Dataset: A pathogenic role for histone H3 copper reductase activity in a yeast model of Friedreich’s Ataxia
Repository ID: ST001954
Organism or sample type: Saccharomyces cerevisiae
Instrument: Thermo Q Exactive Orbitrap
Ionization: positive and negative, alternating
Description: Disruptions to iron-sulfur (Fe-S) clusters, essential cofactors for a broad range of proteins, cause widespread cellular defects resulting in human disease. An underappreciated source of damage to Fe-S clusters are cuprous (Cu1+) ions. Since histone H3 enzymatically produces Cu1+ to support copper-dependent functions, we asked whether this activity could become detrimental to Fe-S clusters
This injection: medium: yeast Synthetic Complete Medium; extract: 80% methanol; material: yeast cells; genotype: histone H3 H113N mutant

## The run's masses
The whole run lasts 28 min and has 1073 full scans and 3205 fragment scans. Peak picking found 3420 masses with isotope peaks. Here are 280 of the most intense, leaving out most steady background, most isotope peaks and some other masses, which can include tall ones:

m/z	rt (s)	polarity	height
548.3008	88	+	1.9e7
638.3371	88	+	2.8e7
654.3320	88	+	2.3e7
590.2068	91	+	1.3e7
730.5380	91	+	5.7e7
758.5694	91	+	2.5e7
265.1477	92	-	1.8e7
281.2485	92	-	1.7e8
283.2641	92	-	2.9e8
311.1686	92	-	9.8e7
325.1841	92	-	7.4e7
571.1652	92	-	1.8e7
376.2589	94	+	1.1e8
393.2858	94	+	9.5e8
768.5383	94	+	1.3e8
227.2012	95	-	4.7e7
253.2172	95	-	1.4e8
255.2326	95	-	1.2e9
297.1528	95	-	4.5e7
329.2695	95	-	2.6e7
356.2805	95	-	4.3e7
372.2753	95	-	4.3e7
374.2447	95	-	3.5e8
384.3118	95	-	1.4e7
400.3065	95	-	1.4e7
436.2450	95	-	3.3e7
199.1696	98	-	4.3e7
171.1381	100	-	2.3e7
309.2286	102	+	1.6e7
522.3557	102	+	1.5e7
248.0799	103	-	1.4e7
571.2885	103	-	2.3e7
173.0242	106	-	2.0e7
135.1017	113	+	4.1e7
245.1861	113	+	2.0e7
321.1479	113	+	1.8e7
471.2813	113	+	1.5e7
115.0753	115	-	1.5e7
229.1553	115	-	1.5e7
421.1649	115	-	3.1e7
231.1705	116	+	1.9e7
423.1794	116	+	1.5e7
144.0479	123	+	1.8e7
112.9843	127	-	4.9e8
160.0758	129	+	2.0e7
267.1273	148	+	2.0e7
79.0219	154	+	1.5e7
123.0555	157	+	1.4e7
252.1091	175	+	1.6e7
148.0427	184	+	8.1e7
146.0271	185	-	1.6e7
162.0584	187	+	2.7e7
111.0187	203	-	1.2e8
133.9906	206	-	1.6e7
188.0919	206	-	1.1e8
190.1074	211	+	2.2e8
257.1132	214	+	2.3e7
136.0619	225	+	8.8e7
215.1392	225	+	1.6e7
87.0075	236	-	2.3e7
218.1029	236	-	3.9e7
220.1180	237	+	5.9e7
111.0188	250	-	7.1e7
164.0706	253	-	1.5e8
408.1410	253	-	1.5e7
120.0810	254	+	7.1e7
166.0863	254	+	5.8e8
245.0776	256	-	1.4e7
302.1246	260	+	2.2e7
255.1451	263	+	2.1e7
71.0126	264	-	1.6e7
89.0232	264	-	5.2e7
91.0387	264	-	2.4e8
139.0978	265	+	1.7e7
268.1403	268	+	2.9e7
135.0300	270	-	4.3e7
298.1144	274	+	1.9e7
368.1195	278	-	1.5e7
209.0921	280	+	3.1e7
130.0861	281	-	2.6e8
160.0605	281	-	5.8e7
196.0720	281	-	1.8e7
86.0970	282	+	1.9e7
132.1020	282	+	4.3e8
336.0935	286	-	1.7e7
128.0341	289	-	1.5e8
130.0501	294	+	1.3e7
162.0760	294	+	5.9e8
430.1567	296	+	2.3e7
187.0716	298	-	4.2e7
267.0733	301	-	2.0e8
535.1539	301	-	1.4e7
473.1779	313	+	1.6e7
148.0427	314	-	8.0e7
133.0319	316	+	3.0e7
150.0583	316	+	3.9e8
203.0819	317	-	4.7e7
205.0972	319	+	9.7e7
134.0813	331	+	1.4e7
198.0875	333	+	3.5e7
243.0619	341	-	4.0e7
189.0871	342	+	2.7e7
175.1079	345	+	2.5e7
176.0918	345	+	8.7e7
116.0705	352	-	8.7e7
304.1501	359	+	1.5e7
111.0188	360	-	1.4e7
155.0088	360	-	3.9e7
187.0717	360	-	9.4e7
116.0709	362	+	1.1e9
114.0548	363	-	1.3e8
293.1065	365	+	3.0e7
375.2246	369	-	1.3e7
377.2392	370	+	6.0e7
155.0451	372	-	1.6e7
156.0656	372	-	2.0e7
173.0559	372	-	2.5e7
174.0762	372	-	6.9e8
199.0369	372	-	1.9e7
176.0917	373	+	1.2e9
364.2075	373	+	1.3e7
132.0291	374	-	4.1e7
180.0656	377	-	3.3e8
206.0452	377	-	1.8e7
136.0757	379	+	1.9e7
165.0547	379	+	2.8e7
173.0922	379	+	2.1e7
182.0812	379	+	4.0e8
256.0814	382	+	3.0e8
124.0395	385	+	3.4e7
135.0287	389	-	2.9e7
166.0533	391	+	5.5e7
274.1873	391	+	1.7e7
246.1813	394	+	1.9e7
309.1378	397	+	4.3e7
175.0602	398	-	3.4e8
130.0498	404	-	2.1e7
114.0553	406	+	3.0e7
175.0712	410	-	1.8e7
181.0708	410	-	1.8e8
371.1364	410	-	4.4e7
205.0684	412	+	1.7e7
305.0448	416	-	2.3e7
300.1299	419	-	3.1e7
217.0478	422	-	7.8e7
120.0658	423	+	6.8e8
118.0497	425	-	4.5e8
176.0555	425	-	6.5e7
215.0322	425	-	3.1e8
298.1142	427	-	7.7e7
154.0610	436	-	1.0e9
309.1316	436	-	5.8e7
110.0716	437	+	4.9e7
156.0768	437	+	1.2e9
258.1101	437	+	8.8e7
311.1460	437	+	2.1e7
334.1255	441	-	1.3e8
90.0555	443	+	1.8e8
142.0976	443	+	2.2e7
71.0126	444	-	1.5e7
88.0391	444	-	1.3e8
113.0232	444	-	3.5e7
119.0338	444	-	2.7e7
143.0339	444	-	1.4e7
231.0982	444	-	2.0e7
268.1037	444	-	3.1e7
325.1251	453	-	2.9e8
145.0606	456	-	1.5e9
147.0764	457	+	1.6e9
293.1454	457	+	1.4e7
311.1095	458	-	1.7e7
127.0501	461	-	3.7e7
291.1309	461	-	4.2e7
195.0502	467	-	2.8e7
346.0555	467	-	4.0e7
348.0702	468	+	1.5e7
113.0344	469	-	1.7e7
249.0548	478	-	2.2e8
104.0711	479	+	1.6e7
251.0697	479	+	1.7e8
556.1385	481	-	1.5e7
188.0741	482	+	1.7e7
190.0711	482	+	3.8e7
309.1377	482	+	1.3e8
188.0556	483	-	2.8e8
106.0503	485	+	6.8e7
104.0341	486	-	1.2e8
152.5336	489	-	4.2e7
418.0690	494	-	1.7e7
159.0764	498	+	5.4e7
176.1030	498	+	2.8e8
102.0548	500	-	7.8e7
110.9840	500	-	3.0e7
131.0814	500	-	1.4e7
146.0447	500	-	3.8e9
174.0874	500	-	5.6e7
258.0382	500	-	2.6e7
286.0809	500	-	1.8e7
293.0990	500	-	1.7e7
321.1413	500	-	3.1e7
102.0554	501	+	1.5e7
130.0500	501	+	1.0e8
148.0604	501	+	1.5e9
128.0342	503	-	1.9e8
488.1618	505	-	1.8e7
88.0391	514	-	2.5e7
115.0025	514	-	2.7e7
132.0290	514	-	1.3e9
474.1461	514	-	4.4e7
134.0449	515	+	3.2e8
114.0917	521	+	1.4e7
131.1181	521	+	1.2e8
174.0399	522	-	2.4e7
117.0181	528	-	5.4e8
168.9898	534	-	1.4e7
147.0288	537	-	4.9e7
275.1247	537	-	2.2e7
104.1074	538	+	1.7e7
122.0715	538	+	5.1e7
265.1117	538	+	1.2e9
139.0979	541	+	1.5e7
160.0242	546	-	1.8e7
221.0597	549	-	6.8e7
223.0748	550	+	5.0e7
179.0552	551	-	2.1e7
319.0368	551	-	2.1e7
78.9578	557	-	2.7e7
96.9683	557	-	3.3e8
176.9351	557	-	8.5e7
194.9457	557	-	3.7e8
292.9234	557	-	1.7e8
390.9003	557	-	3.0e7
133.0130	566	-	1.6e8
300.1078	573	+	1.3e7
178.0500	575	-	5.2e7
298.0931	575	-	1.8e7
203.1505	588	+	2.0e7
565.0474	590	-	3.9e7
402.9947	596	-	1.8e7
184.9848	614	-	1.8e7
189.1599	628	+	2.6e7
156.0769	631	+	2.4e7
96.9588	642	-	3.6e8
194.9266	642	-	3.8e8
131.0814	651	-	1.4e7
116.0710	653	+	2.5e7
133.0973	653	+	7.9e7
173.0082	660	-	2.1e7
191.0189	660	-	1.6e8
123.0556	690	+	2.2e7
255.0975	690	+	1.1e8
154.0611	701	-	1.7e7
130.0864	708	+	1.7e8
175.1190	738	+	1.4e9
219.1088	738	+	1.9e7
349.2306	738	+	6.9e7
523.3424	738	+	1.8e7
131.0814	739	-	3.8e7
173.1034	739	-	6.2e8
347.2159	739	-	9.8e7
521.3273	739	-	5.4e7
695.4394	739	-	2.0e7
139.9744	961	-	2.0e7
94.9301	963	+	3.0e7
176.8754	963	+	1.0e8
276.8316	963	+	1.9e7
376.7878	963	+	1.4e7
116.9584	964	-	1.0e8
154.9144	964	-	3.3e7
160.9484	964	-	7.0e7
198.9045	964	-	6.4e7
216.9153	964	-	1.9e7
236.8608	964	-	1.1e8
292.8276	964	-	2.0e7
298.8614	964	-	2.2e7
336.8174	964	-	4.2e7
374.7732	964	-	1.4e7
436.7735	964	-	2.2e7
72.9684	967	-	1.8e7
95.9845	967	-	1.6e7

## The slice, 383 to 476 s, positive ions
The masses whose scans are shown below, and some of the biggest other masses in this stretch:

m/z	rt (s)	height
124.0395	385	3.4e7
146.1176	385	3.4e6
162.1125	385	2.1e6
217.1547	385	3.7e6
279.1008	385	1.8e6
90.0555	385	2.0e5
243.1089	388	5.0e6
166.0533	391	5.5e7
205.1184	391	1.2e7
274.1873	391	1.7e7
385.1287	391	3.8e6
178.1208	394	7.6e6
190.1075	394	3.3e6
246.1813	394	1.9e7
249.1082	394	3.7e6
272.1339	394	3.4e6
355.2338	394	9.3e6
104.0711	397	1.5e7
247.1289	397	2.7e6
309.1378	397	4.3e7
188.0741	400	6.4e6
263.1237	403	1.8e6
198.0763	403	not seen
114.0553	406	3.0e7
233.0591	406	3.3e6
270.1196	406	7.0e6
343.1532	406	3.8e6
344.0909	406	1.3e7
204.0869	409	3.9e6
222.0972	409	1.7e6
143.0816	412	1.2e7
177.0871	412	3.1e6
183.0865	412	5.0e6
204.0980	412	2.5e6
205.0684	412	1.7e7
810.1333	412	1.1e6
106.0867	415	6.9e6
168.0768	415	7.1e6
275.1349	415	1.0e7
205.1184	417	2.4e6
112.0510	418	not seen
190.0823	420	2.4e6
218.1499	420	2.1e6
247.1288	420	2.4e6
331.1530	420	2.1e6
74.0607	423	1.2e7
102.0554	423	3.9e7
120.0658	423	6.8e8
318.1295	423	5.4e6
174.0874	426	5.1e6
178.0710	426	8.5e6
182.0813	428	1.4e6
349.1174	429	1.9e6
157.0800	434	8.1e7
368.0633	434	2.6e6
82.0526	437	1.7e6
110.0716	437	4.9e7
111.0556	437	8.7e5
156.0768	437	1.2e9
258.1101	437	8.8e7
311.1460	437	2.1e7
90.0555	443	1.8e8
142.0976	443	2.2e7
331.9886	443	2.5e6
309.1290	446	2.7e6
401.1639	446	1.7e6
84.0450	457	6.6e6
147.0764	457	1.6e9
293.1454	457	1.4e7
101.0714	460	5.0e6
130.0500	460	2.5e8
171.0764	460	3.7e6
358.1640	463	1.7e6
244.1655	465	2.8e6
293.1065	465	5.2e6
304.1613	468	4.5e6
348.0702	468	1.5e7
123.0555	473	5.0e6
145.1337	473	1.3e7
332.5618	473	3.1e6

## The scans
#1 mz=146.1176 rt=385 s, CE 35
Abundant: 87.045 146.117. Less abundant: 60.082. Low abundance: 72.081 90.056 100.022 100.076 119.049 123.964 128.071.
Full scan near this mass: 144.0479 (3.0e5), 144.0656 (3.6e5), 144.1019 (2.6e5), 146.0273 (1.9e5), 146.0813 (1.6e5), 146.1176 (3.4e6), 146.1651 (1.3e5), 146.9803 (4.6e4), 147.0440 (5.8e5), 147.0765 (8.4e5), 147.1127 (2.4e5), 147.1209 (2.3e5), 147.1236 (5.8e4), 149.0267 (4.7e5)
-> Tentatively Acetylcholine, CC(=O)OCC[N+](C)(C)C (C7H16NO2, [M]+). (p = 0.69). Likely class: Organonitrogen compounds.
Possible structures for C7H16NO2 [M]+ (probability):
  Acetylcholine, CC(=O)OCC[N+](C)(C)C: 69%
  Deoxycarnitine, C[N+](C)(C)CCCC(=O)O: 5%
  other: 26%
Annotated peaks:
  146.117: C7H16NO2+ precursor
  87.045: C4H7O2+ loss of C3H9N
  72.081: C4H10N+ loss of C3H6O2
  60.082: C3H10N+ loss of C4H6O2

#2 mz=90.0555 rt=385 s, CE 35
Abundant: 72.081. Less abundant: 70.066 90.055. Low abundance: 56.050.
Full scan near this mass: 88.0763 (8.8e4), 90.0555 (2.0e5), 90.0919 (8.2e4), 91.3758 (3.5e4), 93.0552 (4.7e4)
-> The ion is C3H8NO2+. Some main peaks are unassigned, so the spectrum may be mixed.

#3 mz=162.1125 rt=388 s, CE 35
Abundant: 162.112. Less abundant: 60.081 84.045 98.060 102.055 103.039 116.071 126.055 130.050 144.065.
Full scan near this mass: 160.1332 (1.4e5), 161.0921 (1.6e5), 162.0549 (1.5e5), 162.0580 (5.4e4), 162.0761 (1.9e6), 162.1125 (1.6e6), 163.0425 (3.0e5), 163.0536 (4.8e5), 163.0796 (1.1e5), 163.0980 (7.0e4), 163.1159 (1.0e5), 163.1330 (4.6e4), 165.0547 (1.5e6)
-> The ion is C7H16NO3+. (p = 1.00). Likely class: Organonitrogen compounds.
Annotated peaks:
  162.112: C7H16NO3+ precursor
  116.071: C5H10NO2+ loss of C2H6O
  103.039: C4H7O3+ loss of C3H9N
  102.055: C4H8NO2+ loss of C3H8O
  98.060: C5H8NO+
  84.045: C4H6NO+
  60.081: C3H10N+ loss of C4H6O3

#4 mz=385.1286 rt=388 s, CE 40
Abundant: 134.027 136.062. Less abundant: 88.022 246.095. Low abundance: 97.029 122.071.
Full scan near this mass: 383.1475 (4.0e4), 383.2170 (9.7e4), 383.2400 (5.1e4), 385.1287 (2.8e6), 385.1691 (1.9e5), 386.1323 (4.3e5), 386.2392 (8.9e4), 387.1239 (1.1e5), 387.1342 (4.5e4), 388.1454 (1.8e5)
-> Best structure, with high confidence: S-adenosylhomocysteine, Nc1ncnc2c1ncn2C1OC(CSCCC(N)C(=O)O)C(O)C1O (C14H20N6O5S, [M+H]+). (p = 0.91). Likely class: 5'-deoxyribonucleosides.
Possible structures for C14H20N6O5S [M+H]+ (probability):
  S-adenosylhomocysteine, Nc1ncnc2c1ncn2C1OC(CSCCC(N)C(=O)O)C(O)C1O: 91%
  other: 9%
Annotated peaks:
  246.095: C12H14N4S+•
  136.062: C5H6N5+ protonated adenine
  134.027: C4H8NO2S+ (piece *SCCC(N)C(=O)O)
  88.022: C3H6NS+

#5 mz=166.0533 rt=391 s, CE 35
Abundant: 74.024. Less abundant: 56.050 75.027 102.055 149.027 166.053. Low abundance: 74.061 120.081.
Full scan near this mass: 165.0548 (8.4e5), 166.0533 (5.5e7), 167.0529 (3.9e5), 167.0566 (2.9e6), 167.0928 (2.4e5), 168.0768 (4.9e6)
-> Level 2: Methionine sulfoxide | C5H11NO3S | [M+H]+ | OC(=O)C(N)CCS(C)=O Stereochemistry is not determined. Compound class: Organic acids and derivatives > Carboxylic acids and derivatives.
Annotated peaks:
  166.053: C5H12NO3S+ precursor
  149.027: C5H9O3S+ loss of NH3
  102.055: C4H8NO2+ (piece *CCC(N)C(=O)O)
  74.061: C3H8NO+ loss of C2H4O2S
  74.024: C2H4NO2+ loss of C3H8OS
  56.050: C3H6N+ loss of C2H6O3S

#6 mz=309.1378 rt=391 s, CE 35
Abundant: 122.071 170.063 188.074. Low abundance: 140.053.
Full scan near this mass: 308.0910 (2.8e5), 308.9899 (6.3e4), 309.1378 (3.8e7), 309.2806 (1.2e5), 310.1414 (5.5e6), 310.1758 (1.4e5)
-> [M]+ of C14H21N4O2S; a weak lead is Cc1ncc(C[n+]2c(CCO)sc(CCO)c2C)c(N)n1 or something close to it. (p = 0.52). Likely class: Diazines.
Possible structures for C14H21N4O2S [M]+ (probability):
  Cc1ncc(C[n+]2c(CCO)sc(CCO)c2C)c(N)n1: 44%
  other: 56%
Annotated peaks:
  188.074: C8H14NO2S+ loss of C6H7N3
  170.063: C8H12NOS+ loss of C6H9N3O
  122.071: C6H8N3+ loss of C8H13NO2S

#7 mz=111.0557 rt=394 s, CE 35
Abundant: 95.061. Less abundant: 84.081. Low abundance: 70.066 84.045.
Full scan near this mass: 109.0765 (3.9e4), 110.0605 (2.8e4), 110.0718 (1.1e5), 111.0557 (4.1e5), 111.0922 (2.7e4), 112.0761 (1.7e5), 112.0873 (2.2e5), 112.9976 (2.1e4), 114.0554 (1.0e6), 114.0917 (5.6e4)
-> Low-mass fragments fit 95.061 C5H7N2+. Candidate ion formulas, none certain: C5H7N2O+ 0.58. The first would be C5H6N2O as [M+H]+.

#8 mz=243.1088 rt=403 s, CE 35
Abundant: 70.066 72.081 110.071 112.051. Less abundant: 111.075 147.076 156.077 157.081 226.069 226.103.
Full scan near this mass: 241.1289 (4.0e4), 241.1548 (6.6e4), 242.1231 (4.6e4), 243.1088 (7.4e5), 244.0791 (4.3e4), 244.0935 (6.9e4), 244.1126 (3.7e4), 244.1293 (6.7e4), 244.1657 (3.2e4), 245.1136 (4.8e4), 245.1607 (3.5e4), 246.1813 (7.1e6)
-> Best ion formula, uncertain: C9H15N4O4+. (p = 0.84).
Annotated peaks:
  156.077: C6H10N3O2+ loss of C3H5NO2
  147.076: C5H11N2O3+ loss of C4H4N2O
  112.051: C4H6N3O+ loss of C5H9NO3
  110.071: C5H8N3+ loss of C4H7NO4
  72.081: C4H10N+ loss of C5H5N3O4
  70.066: C4H8N+ loss of C5H7N3O4

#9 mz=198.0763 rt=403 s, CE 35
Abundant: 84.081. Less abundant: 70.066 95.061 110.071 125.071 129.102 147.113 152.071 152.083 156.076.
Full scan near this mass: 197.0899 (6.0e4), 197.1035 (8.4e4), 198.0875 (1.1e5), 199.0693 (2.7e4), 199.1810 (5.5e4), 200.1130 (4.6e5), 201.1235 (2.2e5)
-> The ion is C9H12NO4+. (p = 0.96).
Annotated peaks:
  152.071: C8H10NO2+ loss of CH2O2
  84.081: C5H10N+ loss of C4H2O4
  70.066: C4H8N+ loss of C5H4O4

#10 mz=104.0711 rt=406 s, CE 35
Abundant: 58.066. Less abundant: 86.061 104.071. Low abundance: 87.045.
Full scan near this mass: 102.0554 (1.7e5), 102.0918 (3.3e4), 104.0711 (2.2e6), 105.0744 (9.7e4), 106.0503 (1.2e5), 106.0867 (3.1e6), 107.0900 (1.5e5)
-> Likely 3-aminoisobutanoic acid, CC(CN)C(=O)O (C4H9NO2, [M+H]+). (p = 0.70).
Possible structures for C4H9NO2 [M+H]+ (probability):
  3-aminoisobutanoic acid, CC(CN)C(=O)O: 70%
  other: 30%
Annotated peaks:
  104.071: C4H10NO2+ precursor
  86.061: C4H8NO+ loss of H2O
  58.066: C3H8N+ loss of CH2O2

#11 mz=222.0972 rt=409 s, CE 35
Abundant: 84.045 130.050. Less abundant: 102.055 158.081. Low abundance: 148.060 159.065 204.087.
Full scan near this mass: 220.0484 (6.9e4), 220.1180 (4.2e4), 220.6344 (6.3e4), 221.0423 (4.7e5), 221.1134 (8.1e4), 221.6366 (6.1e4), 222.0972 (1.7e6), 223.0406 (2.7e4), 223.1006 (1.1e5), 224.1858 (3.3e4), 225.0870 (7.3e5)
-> Likely formula C8H15NO6 ([M+H]+, ion C8H16NO6+). (p = 1.00). Likely class: Carboxylic acids and derivatives.
Possible structures for C8H15NO6 [M+H]+ (probability):
  2-amino-5-(1,3-dihydroxypropan-2-yloxy)-5-oxopentanoic acid, NC(CCC(=O)OC(CO)CO)C(=O)O: 28%
  CC(NC(CCC(=O)O)C(=O)O)C(O)O (in silico): 3%
  2-amino-5-(2,3-dihydroxypropoxy)-5-oxopentanoic acid, NC(CCC(=O)OCC(O)CO)C(=O)O (in silico): 3%
  other: 66%
Annotated peaks:
  158.081: C7H12NO3+ loss of CH2O2 + H2O
  130.050: C5H8NO3+ loss of C3H8O3
  102.055: C4H8NO2+ loss of C4H8O4
  84.045: C4H6NO+ loss of C4H10O5

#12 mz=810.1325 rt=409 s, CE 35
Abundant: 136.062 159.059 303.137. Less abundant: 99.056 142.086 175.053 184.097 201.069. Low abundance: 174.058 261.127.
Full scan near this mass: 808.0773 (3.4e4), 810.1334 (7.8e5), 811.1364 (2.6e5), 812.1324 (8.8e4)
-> [M+H]+ of C23H38N7O17P3S. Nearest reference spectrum Acetyl-CoA, CC(=O)SCCN=C(O)CCN=C(O)C(O)C(C)(C)COP(=O)(O)OP(=O)(O)OCC1OC(n2cnc3c(N)ncnc32)C(O)C1OP(=O)(O)O; the fit is partial, so an isomer is as likely. Compound class: Lipids and lipid-like molecules > Fatty Acyls.
Annotated peaks:
  159.059: C6H11N2OS+
  136.062: C5H6N5+

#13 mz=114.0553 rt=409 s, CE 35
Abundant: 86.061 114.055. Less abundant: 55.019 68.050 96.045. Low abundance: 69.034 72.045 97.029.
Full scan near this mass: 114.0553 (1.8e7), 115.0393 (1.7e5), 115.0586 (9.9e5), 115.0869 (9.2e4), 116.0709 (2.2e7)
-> The ion is C5H8NO2+. (p = 1.00).
Possible structures (probability):
  5-aminolevulinic acid, NCC(=O)CCC(=O)O as [M+H-H2O]+: 22%
  N=C1CCCC(=O)O1 as [M+H]+ (in silico): 8%
  Glutarimide, O=C1CCCC(=O)N1 as [M+H]+: 7%
  other: 63%
Annotated peaks:
  114.055: C5H8NO2+ precursor
  97.029: C5H5O2+ loss of NH3
  96.045: C5H6NO+ loss of H2O
  86.061: C4H8NO+ loss of CO
  68.050: C4H6N+ loss of CH2O2
  55.019: C3H3O+ loss of C2H5NO

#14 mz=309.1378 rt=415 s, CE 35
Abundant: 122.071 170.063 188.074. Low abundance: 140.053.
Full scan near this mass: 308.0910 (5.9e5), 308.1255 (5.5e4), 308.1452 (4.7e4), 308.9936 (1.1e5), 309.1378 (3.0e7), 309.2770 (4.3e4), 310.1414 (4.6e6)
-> [M]+ of C14H21N4O2S; a weak lead is Cc1ncc(C[n+]2c(CCO)sc(CCO)c2C)c(N)n1 or something close to it. (p = 0.52). Likely class: Diazines.
Possible structures for C14H21N4O2S [M]+ (probability):
  Cc1ncc(C[n+]2c(CCO)sc(CCO)c2C)c(N)n1: 44%
  other: 56%
Annotated peaks:
  188.074: C8H14NO2S+ loss of C6H7N3
  170.063: C8H12NOS+ loss of C6H9N3O
  122.071: C6H8N3+ loss of C8H13NO2S

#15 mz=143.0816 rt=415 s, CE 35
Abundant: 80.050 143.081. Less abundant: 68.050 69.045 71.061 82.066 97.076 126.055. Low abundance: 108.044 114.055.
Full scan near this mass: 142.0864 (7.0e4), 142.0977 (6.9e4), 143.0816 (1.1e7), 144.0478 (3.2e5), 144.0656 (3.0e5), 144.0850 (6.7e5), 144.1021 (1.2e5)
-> Likely formula C6H10N2O2 ([M+H]+, ion C6H11N2O2+). (p = 0.86). Likely class: Carboxylic acids and derivatives.
Possible structures for C6H10N2O2 [M+H]+ (probability):
  5-iminopiperidine-2-carboxylic acid, N=C1CCC(C(=O)O)NC1: 23%
  4-iminopiperidine-2-carboxylic acid, N=C1CCNC(C(=O)O)C1: 4%
  other: 73%
Annotated peaks:
  143.081: C6H11N2O2+ precursor
  126.055: C6H8NO2+ loss of NH3
  114.055: C5H8NO2+ loss of CH3N
  108.044: C6H6NO+ loss of H2O + NH3
  97.076: C5H9N2+ loss of CH2O2
  82.066: C5H8N+ loss of CH3NO2
  80.050: C5H6N+ loss of CH5NO2
  71.061: C3H7N2+ loss of C3H4O2
  69.045: C3H5N2+ loss of C3H6O2
  68.050: C4H6N+ loss of C2H5NO2

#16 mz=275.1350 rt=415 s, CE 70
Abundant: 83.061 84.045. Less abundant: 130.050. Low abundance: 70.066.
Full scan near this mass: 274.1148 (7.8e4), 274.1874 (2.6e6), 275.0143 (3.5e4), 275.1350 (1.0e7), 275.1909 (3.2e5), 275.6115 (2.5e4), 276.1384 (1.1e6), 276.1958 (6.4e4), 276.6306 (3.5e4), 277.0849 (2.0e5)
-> Likely formula C10H18N4O5 ([M+H]+, ion C10H19N4O5+). (p = 0.94). Likely class: Carboxylic acids and derivatives.
Possible structures for C10H18N4O5 [M+H]+ (probability):
  H-Gln-Gln-OH, NC(=O)CCC(N)C(=O)NC(CCC(N)=O)C(=O)O: 17%
  Glutaminyl-Gamma-glutamate, NC(=O)CCC(N)C(=O)NC(=O)CCC(N)C(=O)O: 3%
  other: 80%
Annotated peaks:
  130.050: C5H8NO3+ loss of C5H11N3O2
  84.045: C4H6NO+ loss of C6H13N3O4
  83.061: C4H7N2+ loss of C6H12N2O5

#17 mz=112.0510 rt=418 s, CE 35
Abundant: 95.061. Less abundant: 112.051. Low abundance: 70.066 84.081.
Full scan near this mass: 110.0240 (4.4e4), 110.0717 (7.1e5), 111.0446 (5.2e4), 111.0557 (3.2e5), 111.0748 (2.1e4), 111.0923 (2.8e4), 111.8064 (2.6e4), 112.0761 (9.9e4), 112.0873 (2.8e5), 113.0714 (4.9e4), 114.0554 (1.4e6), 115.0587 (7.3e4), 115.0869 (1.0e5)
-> Likely formula C4H5N3O ([M+H]+, ion C4H6N3O+). Some main peaks are unassigned, so the spectrum may be mixed.

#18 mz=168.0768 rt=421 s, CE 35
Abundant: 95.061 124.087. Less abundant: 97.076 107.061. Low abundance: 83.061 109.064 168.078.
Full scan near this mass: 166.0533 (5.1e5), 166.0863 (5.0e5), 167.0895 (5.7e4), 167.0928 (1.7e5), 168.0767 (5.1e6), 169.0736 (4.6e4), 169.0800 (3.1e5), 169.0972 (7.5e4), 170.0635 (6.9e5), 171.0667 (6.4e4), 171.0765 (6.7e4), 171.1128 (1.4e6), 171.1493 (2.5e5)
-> Best structure, with high confidence: Spinacine, O=C(O)C1Cc2[nH]cnc2CN1 (C7H9N3O2, [M+H]+). (p = 0.97).
Possible structures for C7H9N3O2 [M+H]+ (probability):
  Spinacine, O=C(O)C1Cc2[nH]cnc2CN1: 97%
  other: 3%
Annotated peaks:
  168.078: C7H10N3O2+ precursor
  124.087: C6H10N3+ loss of CO2
  107.061: C6H7N2+ loss of CH3NO2
  97.076: C5H9N2+ loss of C2HNO2
  95.061: C5H7N2+ loss of C2H3NO2

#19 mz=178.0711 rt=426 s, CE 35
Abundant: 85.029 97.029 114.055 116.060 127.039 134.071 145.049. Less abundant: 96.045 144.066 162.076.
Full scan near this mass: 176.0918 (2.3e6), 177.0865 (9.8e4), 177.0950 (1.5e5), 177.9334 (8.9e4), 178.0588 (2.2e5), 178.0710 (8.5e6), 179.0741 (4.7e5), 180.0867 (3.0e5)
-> Best ion formula, uncertain: C6H12NO5+. (p = 0.67).
Possible structures for C6H13NO6 [M+H-H2O]+ (probability):
  2-aminooxy-6-(hydroxymethyl)oxane-3,4,5-triol, NOC1OC(CO)C(O)C(O)C1O: 25%
  other: 75%
Annotated peaks:
  114.055: C5H8NO2+ loss of CH2O2 + H2O
  97.029: C5H5O2+
  96.045: C5H6NO+
  85.029: C4H5O2+ loss of C2H7NO3

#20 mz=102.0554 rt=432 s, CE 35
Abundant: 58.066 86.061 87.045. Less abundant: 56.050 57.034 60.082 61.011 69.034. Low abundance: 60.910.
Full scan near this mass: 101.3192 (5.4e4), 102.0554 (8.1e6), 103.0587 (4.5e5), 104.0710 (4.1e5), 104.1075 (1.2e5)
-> The ion is C4H8NO2+.

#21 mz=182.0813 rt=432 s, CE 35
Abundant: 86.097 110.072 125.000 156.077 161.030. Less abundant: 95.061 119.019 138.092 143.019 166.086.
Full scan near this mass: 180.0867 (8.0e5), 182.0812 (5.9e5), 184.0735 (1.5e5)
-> Likely formula C9H11NO3 ([M+H]+, ion C9H12NO3+).

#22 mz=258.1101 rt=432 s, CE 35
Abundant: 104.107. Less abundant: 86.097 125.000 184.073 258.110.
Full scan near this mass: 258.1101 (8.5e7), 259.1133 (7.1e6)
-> Level 2: Glycero-3-phosphocholine | C8H20NO6P | [M+H]+ | C[N+](C)(C)CCOP(=O)([O-])OCC(O)CO.
Annotated peaks:
  258.110: C8H21NO6P+ precursor
  184.073: C5H15NO4P+ loss of C3H6O2
  125.000: C2H6O4P+ loss of C6H15NO2
  104.107: C5H14NO+ loss of C3H7O5P
  86.097: C5H12N+ loss of C3H9O6P

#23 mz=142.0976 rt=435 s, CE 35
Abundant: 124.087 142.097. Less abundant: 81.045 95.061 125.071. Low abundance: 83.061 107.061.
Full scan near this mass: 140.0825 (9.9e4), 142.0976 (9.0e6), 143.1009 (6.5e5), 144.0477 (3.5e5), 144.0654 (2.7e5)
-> C6H11N3O, seen as [M+H]+. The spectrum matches Histidinol, NC(CO)Cc1cnc[nH]1 (MSI level 2). Stereochemistry is not determined. Belongs to Organic nitrogen compounds > Organonitrogen compounds.
Annotated peaks:
  142.097: C6H12N3O+ precursor
  125.071: C6H9N2O+ loss of NH3
  124.087: C6H10N3+ loss of H2O
  107.061: C6H7N2+ loss of H2O + NH3
  95.061: C5H7N2+ loss of CH5NO
  83.061: C4H7N2+ (piece *Cc1cnc[nH]1)
  81.045: C4H5N2+ (piece *Cc1cnc[nH]1)

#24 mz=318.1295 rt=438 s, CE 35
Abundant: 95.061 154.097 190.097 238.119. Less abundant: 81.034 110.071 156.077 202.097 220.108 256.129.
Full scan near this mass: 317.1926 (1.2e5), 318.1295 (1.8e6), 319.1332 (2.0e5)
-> Likely formula C12H19N3O7 ([M+H]+, ion C12H20N3O7+). (p = 0.97). Likely class: Carboxylic acids and derivatives.
Possible structures for C12H19N3O7 [M+H]+ (probability):
  <small>D</small>-Fructose-<small>L</small>-histidine, O=C(O)C(Cc1cnc[nH]1)NCC(=O)C(O)C(O)C(O)CO: 20%
  N-(1-Deoxy-1-fructosyl)histidine, O=C(O)C(Cc1c[nH]cn1)NCC1(O)OC(CO)C(O)C1O: 12%
  O=C(O)C(Cc1cnc[nH]1)NCC1(O)OCC(O)C(O)C1O: 5%
  other: 63%
Annotated peaks:
  256.129: C11H18N3O4+ loss of CH2O3
  238.119: C11H16N3O3+ loss of CH4O4
  220.108: C11H14N3O2+
  202.097: C11H12N3O+
  190.097: C10H12N3O+
  156.077: C6H10N3O2+ loss of C6H10O5
  154.097: C7H12N3O+ loss of C5H8O6
  110.071: C5H8N3+
  95.061: C5H7N2+
  81.034: C5H5O+

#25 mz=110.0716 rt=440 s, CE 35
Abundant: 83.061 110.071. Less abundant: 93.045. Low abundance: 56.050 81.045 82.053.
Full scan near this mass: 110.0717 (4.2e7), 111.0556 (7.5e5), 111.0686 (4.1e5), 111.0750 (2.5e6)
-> The ion is C5H8N3+. (p = 1.00).
Annotated peaks:
  110.071: C5H8N3+ precursor
  93.045: C5H5N2+ loss of NH3
  83.061: C4H7N2+ loss of HCN
  81.045: C4H5N2+ loss of CH3N

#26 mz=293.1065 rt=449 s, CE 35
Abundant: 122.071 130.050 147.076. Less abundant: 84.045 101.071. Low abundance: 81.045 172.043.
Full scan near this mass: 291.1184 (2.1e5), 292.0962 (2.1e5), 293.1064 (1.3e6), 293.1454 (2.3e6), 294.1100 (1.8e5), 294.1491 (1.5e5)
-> Low-mass fragments fit 122.071 C6H8N3+, 101.071 C4H9N2O+, 84.045 C4H6NO+. Commonly read as 84.045 (glutamate or glutamine fragment), though other structures fit. The spectrum may be mixed.

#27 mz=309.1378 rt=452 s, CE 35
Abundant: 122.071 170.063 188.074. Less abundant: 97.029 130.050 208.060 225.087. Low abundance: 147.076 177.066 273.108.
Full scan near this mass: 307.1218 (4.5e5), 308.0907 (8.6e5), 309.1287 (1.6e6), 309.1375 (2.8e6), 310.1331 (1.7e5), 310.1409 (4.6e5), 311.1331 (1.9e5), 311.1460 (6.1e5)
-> [M]+ of C14H21N4O2S; a weak lead is Cc1ncc(C[n+]2c(CCO)sc(CCO)c2C)c(N)n1 or something close to it. (p = 0.52). Likely class: Diazines.
Possible structures for C14H21N4O2S [M]+ (probability):
  Cc1ncc(C[n+]2c(CCO)sc(CCO)c2C)c(N)n1: 42%
  other: 58%
Annotated peaks:
  188.074: C8H14NO2S+ loss of C6H7N3
  170.063: C8H12NOS+ loss of C6H9N3O
  122.071: C6H8N3+ loss of C8H13NO2S
  97.029: C5H5O2+

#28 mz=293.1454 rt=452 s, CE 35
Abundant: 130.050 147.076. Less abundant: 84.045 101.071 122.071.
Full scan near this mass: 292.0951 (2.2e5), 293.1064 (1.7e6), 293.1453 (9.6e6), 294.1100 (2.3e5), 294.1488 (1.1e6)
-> The ion is C10H21N4O6+. (p = 1.00).
Annotated peaks:
  147.076: C5H11N2O3+ loss of C5H10N2O3
  130.050: C5H8NO3+ loss of C5H13N3O3
  122.071: C6H8N3+
  101.071: C4H9N2O+ loss of C6H12N2O5
  84.045: C4H6NO+

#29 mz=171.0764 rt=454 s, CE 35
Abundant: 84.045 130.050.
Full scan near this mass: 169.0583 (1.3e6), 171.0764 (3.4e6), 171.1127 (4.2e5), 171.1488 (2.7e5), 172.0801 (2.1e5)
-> The ion is C7H11N2O3+. (p = 1.00).
Annotated peaks:
  130.050: C5H8NO3+ loss of C2H3N
  84.045: C4H6NO+ loss of C3H5NO2

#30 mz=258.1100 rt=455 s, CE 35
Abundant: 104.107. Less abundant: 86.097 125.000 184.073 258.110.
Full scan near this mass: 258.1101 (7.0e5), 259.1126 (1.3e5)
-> Neutral formula C8H20NO6P ([M+H]+); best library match Glycero-3-phosphocholine, SMILES C[N+](C)(C)CCOP(=O)([O-])OCC(O)CO. Regioisomers cannot be ruled out by MS2.
Annotated peaks:
  258.110: C8H21NO6P+ precursor
  184.073: C5H15NO4P+ loss of C3H6O2
  125.000: C2H6O4P+ loss of C6H15NO2
  104.107: C5H14NO+ loss of C3H7O5P
  86.097: C5H12N+ loss of C3H9O6P

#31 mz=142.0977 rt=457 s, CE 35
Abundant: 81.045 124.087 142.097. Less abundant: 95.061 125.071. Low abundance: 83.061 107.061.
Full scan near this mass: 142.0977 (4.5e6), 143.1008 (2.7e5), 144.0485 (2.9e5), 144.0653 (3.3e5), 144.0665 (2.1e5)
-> Putatively Histidinol (C6H11N3O, [M+H]+): NC(CO)Cc1cnc[nH]1 Regioisomers cannot be ruled out by MS2. Class: Organic nitrogen compounds / Organonitrogen compounds.
Annotated peaks:
  142.097: C6H12N3O+ precursor
  125.071: C6H9N2O+ loss of NH3
  124.087: C6H10N3+ loss of H2O
  107.061: C6H7N2+ loss of H2O + NH3
  95.061: C5H7N2+ loss of CH5NO
  83.061: C4H7N2+ (piece *Cc1cnc[nH]1)
  81.045: C4H5N2+ (piece *Cc1cnc[nH]1)

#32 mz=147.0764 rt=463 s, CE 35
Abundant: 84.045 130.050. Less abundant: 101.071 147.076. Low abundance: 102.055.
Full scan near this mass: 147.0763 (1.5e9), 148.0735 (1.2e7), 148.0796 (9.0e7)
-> Putatively Glutamine (C5H10N2O3, [M+H]+): NC(CCC(=N)O)C(=O)O Isomers are not excluded. Compound class: Carboxylic acids and derivatives.
Annotated peaks:
  147.076: C5H11N2O3+ precursor
  130.050: C5H8NO3+ loss of NH3
  102.055: C4H8NO2+ loss of CH3NO
  101.071: C4H9N2O+ loss of CH2O2
  84.045: C4H6NO+ loss of CH5NO2

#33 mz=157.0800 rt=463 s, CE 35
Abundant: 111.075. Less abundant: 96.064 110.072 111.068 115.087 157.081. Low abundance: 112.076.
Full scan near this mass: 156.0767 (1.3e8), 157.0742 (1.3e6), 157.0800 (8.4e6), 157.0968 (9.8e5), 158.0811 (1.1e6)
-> The ion is C6H10N3O2+. What was isolated is the M+1 isotope of that ion.

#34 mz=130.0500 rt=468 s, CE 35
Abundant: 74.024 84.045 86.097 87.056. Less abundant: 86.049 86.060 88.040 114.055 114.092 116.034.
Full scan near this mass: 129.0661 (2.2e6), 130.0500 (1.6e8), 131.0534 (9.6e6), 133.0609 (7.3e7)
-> Elutes with scan 32, and the two masses fit one molecule, C5H10N2O3, as [M+H]+ there and [M+H-NH3]+ here. That would make the ion C5H8NO3+.

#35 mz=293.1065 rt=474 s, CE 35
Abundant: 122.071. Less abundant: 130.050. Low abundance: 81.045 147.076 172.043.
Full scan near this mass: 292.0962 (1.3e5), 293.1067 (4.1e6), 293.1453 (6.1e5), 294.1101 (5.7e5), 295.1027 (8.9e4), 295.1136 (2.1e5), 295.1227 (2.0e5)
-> Low-mass fragments fit 122.071 C6H8N3+. Candidate ion formulas, none certain: C13H17N4O2S+ 0.59. The first would be C13H16N4O2S as [M+H]+.

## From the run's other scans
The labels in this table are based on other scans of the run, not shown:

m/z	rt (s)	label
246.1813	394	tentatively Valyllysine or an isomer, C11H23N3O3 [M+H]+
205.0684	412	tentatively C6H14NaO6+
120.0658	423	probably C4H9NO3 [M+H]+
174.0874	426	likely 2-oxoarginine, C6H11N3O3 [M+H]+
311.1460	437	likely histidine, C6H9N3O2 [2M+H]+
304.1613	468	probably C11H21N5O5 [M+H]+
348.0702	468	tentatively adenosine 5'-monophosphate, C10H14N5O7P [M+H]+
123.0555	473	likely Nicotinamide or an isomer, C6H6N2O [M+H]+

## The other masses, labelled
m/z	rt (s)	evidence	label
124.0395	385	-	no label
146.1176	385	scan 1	tentatively Acetylcholine, C7H16NO2 [M]+
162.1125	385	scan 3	C7H16NO3+
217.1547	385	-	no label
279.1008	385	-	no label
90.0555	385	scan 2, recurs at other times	probably C3H8NO2+ (the spectrum may be mixed) (perhaps background, or a peak's tail)
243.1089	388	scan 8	tentatively C9H15N4O4+
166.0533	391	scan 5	putatively Methionine sulfoxide, C5H11NO3S [M+H]+
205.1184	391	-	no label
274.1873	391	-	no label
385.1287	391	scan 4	S-adenosylhomocysteine, C14H20N6O5S [M+H]+
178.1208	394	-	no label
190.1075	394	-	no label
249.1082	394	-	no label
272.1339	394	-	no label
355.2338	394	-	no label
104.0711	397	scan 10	likely 3-aminoisobutanoic acid, C4H9NO2 [M+H]+
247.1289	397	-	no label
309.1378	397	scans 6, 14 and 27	tentatively Cc1ncc(C[n+]2c(CCO)sc(CCO)c2C)c(N)n1 or an isomer, C14H21N4O2S [M]+
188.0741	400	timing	probably an in-source fragment of the molecule that gives 309.1378 (tentatively Cc1ncc(C[n+]2c(CCO)sc(CCO)c2C)c(N)n1 or an isomer)
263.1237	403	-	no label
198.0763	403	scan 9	C9H12NO4+ (not in the survey scan, so doubtful)
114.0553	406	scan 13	C5H8NO2+
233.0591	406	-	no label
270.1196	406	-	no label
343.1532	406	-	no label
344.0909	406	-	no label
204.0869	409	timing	probably [M+H-H2O]+ of the molecule that gives 222.0972 (C8H15NO6)
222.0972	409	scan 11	probably C8H15NO6 [M+H]+
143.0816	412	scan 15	probably C6H10N2O2 [M+H]+
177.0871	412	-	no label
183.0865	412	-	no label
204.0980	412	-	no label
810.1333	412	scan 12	tentatively Acetyl-CoA or an isomer, C23H38N7O17P3S [M+H]+
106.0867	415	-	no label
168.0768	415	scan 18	Spinacine, C7H9N3O2 [M+H]+
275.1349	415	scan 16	probably C10H18N4O5 [M+H]+
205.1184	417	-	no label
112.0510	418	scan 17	probably C4H5N3O [M+H]+ (the spectrum may be mixed) (not in the survey scan, so doubtful)
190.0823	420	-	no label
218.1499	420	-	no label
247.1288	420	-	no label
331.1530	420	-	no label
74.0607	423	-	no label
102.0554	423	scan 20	probably C4H8NO2+
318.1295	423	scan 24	probably C12H19N3O7 [M+H]+
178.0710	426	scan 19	tentatively C6H12NO5+
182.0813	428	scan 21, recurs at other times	probably C9H11NO3 [M+H]+ (perhaps background, or a peak's tail)
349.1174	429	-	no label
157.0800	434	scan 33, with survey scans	probably an isotope peak of 156.0768
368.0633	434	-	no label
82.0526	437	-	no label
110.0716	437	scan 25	C5H8N3+
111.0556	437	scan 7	no label
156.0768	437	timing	probably [M+H]+ of the molecule that gives 311.1460 (likely histidine)
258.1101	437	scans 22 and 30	putatively Glycero-3-phosphocholine, C8H20NO6P [M+H]+
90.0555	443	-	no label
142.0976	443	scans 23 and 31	putatively Histidinol, C6H11N3O [M+H]+
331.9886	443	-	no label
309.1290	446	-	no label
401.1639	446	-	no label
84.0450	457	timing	probably an in-source fragment of the molecule that gives 147.0764 (putatively Glutamine)
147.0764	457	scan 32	putatively Glutamine, C5H10N2O3 [M+H]+
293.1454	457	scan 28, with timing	probably [2M+H]+ of the molecule that gives 147.0764 (putatively Glutamine)
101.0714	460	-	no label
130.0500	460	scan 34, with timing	probably [M+H-NH3]+ of the molecule that gives 147.0764 (putatively Glutamine)
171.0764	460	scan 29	C7H11N2O3+
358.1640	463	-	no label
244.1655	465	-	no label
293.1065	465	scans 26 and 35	no label
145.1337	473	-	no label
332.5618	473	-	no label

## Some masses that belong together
- At 397 s, 2 masses probably come from one molecule, tentatively Cc1ncc(C[n+]2c(CCO)sc(CCO)c2C)c(N)n1 or an isomer (C14H21N4O2S): 309.1378 [M]+ and 188.0741 fragment.
- At 409 s, 2 masses probably come from one molecule, C8H15NO6: 222.0972 [M+H]+ and 204.0869 [M+H-H2O]+.
- At 437 s, 2 masses probably come from one molecule, likely histidine (C6H9N3O2): 311.1460 [2M+H]+ and 156.0768 [M+H]+.
- At 457 s, 4 masses probably come from one molecule, putatively Glutamine (C5H10N2O3): 147.0764 [M+H]+, 293.1454 [2M+H]+, 130.0500 [M+H-NH3]+ and 84.0450 fragment.